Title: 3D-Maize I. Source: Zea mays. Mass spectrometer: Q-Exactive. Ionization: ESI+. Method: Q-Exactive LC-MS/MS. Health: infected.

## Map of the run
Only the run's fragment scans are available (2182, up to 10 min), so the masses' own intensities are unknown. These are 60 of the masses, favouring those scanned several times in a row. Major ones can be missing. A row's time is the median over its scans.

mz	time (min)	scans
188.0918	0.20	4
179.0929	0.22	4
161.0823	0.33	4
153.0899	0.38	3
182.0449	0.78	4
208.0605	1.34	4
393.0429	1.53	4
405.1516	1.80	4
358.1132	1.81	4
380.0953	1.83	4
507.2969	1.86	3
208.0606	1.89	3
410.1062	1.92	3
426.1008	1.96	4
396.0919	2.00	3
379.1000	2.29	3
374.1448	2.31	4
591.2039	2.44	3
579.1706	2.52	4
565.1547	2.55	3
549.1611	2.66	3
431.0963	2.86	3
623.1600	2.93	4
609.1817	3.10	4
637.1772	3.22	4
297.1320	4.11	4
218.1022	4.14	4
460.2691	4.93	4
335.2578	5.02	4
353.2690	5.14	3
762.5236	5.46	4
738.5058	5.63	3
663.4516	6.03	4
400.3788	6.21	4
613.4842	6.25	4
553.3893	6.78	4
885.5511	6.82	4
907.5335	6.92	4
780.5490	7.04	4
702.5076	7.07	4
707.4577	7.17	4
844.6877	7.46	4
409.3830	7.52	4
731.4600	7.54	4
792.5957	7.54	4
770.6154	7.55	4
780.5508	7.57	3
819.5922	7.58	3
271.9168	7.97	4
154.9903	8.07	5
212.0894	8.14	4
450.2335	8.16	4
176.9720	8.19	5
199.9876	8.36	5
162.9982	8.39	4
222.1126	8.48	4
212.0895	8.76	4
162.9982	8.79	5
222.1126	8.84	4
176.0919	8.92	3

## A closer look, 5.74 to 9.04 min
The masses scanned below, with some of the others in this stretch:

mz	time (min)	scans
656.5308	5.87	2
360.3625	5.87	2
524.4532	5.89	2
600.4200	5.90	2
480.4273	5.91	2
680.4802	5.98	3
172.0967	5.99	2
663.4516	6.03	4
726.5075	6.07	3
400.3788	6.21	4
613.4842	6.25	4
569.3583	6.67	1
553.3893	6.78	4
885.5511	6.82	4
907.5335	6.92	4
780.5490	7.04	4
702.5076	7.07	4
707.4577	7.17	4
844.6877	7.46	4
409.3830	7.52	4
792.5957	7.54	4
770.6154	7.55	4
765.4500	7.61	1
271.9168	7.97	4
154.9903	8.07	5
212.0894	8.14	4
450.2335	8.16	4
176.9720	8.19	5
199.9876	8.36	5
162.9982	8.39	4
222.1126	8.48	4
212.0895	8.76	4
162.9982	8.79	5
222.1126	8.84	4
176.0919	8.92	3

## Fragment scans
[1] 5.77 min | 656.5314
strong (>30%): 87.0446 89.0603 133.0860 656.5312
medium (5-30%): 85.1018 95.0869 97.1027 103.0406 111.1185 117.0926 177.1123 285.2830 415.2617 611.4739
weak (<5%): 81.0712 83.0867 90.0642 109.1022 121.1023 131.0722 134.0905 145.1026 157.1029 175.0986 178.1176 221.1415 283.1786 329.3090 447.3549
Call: Tentatively CCCCCCCCCCCCCCCCOCCOCCOCCOCCOCCOCCOCCOCCOCCO or a related isomer (C34H70O10, [M+NH4]+). Estimated probability 0.64. Class: Organooxygen compounds.
Assigned peaks:
  656.5312 C34H74NO10+ precursor
  611.4739 C32H67O10+
  87.0446 C4H7O2+
  85.1018 C6H13+

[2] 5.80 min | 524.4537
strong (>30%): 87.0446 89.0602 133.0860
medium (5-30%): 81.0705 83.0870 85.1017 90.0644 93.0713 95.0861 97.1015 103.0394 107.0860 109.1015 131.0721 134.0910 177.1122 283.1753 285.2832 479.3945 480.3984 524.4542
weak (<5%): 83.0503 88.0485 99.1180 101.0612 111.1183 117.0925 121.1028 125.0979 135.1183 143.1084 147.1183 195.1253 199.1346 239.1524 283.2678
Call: Likely formula C28H58O7 ([M+NH4]+, ion C28H62NO7+). Estimated probability 0.84.
Possible structures for C28H58O7 [M+NH4]+ (probability):
  CCCCCCCCCCCCCCCCOCCOCCOCCOCCOCCOCCO, p=0.50
  something else, p=0.50
Assigned peaks:
  524.4542 C28H62NO7+ precursor
  479.3945 C26H55O7+
  283.1753 C12H27O7+
  109.1015 C8H13+
  107.0860 C8H11+
  103.0394 C4H7O3+
  97.1015 C7H13+
  95.0861 C7H11+
  87.0446 C4H7O2+
  85.1017 C6H13+
  81.0705 C6H9+

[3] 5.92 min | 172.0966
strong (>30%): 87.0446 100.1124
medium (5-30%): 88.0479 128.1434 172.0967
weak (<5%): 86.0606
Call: Ion formula C8H14NO3+; adduct and structure open. Estimated probability 0.99.
Assigned peaks:
  172.0967 C8H14NO3+ precursor
  100.1124 C6H14N+
  87.0446 C4H7O2+

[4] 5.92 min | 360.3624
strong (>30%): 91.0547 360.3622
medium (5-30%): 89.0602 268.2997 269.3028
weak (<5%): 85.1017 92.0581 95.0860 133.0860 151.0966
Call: [M]+ of C25H46N: Cetalkonium, CCCCCCCCCCCCCCCC[N+](C)(C)Cc1ccccc1, or an isomer much like it. Estimated probability 0.94. Class: Benzene and substituted derivatives.
Assigned peaks:
  360.3622 C25H46N+ precursor
  268.2997 C18H38N+
  91.0547 C7H7+

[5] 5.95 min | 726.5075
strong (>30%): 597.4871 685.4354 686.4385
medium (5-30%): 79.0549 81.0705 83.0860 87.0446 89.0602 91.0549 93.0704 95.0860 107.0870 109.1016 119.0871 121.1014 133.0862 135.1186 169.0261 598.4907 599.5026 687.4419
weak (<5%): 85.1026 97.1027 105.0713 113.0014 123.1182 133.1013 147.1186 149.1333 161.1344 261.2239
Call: Tentative composition C40H73NO8P+.

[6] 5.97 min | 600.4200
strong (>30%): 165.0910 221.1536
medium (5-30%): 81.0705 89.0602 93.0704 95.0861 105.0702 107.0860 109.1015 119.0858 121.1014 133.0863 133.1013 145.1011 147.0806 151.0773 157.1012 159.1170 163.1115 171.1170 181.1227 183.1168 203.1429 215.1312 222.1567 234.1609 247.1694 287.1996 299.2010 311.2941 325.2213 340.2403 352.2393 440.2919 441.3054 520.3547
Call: By mass alone: 171.1170 C13H15+, 159.1170 C12H15+, 157.1012 C12H13+, 145.1011 C11H13+, 133.1013 C10H13+, 133.0863 C6H13O3+, 121.1014 C9H13+, 119.0858 C9H11+, 109.1015 C8H13+, 107.0860 C8H11+, 105.0702 C8H9+, 95.0861 C7H11+, 93.0704 C7H9+, 89.0602 C4H9O2+, 81.0705 C6H9+.

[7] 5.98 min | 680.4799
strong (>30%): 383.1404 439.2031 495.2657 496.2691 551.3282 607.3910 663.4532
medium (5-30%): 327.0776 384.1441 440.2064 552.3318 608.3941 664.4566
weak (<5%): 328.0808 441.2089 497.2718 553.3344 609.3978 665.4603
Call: Likely Tris(2,4-di-tert-butylphenyl)phosphate, CC(C)(C)c1ccc(OP(=O)(Oc2ccc(C(C)(C)C)cc2C(C)(C)C)Oc2ccc(C(C)(C)C)cc2C(C)(C)C)c(C(C)(C)C)c1 (C42H63O4P, [M+NH4]+). Estimated probability 0.86. Class: Organic phosphoric acids and derivatives.
Possible structures for C42H63O4P [M+NH4]+ (probability):
  Tris(2,4-di-tert-butylphenyl)phosphate, CC(C)(C)c1ccc(OP(=O)(Oc2ccc(C(C)(C)C)cc2C(C)(C)C)Oc2ccc(C(C)(C)C)cc2C(C)(C)C)c(C(C)(C)C)c1, p=0.86
  something else, p=0.14
Assigned peaks:
  663.4532 C42H64O4P+
  607.3910 C38H56O4P+
  551.3282 C34H48O4P+
  495.2657 C30H40O4P+
  439.2031 C26H32O4P+
  383.1404 C22H24O4P+

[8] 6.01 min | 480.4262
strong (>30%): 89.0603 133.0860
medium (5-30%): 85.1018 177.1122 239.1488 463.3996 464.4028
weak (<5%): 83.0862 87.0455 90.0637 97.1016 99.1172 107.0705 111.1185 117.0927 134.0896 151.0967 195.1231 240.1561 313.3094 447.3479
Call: Tentatively 2-[2-[2-[2-(2-hexadecoxyethoxy)ethoxy]ethoxy]ethoxy]ethanol, CCCCCCCCCCCCCCCCOCCOCCOCCOCCOCCO or a related isomer (C26H54O6, [M+NH4]+). Estimated probability 0.57.
Assigned peaks:
  463.3996 C26H55O6+
  239.1488 C10H23O6+
  97.1016 C7H13+
  85.1018 C6H13+
  83.0862 C6H11+

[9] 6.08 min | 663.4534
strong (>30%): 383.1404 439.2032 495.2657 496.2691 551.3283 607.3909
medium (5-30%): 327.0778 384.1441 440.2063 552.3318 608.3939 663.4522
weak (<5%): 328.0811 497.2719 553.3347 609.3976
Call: Appears at about the same time as scan 7, and the two masses fit one molecule, C42H63O4P, as [M+NH4]+ there and [M+H]+ here. Tris(2,4-di-tert-butylphenyl)phosphate, C42H63O4P, [M+H]+, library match (level 2). SMILES CC(C)(C)c1ccc(OP(=O)(Oc2ccc(C(C)(C)C)cc2C(C)(C)C)Oc2ccc(C(C)(C)C)cc2C(C)(C)C)c(C(C)(C)C)c1.
Assigned peaks:
  663.4522 C42H64O4P+ precursor
  607.3909 C38H56O4P+
  551.3283 C34H48O4P+
  495.2657 C30H40O4P+
  439.2032 C26H32O4P+
  383.1404 C22H24O4P+
  327.0778 C18H16O4P+

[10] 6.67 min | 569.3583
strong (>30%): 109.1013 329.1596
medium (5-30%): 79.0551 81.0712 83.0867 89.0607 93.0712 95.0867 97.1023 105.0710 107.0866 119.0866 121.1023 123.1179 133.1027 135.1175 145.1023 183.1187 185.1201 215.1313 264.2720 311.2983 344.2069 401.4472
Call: By mass alone: 135.1175 C10H15+, 109.1013 C8H13+.

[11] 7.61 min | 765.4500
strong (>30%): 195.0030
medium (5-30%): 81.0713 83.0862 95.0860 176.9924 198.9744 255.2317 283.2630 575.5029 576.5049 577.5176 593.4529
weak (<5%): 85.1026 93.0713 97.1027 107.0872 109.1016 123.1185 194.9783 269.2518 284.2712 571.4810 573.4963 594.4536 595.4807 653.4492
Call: By mass alone: 95.0860 C7H11+, 83.0862 C6H11+.

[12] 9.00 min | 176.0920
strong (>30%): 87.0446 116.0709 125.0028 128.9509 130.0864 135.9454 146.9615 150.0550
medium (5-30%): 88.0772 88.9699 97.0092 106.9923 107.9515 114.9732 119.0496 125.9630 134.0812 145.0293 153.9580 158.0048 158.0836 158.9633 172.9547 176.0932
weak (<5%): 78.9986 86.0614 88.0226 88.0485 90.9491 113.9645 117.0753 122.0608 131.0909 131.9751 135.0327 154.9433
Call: Likely formula C7H13NO4 ([M+H]+, ion C7H14NO4+). Much of the strong signal is not assigned to this ion.

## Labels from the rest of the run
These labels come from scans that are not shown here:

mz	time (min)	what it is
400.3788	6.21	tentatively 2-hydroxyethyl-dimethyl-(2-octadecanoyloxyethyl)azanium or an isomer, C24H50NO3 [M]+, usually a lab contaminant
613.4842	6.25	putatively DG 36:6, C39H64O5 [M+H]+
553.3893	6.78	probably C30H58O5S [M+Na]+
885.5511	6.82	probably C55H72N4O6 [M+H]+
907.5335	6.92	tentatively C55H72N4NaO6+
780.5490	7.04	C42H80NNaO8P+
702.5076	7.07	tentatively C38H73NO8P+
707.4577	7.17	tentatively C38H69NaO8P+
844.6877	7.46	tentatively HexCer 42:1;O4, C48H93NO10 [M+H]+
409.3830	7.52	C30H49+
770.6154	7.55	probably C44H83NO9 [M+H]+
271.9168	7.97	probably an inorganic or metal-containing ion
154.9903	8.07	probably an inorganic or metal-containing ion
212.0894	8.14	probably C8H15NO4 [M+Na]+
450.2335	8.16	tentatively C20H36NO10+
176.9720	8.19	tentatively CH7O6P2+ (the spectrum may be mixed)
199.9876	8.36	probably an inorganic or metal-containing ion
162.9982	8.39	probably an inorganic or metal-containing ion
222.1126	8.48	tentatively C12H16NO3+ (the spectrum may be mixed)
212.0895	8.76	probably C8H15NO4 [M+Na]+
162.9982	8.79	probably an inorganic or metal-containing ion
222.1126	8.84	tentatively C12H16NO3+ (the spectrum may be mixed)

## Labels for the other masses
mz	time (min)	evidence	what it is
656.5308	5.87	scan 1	tentatively CCCCCCCCCCCCCCCCOCCOCCOCCOCCOCCOCCOCCOCCOCCO or an isomer, C34H70O10 [M+NH4]+, usually a lab contaminant
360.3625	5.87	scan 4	Cetalkonium or an isomer, C25H46N [M]+, usually a lab contaminant
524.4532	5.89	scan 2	probably C28H58O7 [M+NH4]+
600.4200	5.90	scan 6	unknown
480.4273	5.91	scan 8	tentatively 2-[2-[2-[2-(2-hexadecoxyethoxy)ethoxy]ethoxy]ethoxy]ethanol or an isomer, C26H54O6 [M+NH4]+, usually a lab contaminant
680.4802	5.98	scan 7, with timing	probably [M+NH4]+ of the molecule that gives 663.4516 (putatively Tris(2,4-di-tert-butylphenyl)phosphate), usually a lab contaminant
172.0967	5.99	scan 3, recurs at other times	C8H14NO3+ (perhaps background, or a peak's tail)
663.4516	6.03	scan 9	putatively Tris(2,4-di-tert-butylphenyl)phosphate, C42H63O4P [M+H]+, usually a lab contaminant
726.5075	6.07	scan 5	tentatively C40H73NO8P+
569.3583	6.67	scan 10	unknown
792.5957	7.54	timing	probably [M+Na]+ of the molecule that gives 770.6154 (C44H83NO9)
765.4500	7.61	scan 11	unknown
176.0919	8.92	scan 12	probably C7H13NO4 [M+H]+ (the spectrum may be mixed)

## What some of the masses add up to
- At 6.03 min, 2 masses probably come from one molecule, putatively Tris(2,4-di-tert-butylphenyl)phosphate (C42H63O4P), usually a lab contaminant: 663.4516 [M+H]+ and 680.4802 [M+NH4]+.
- At 7.55 min, 2 masses probably come from one molecule, C44H83NO9: 770.6154 [M+H]+ and 792.5957 [M+Na]+.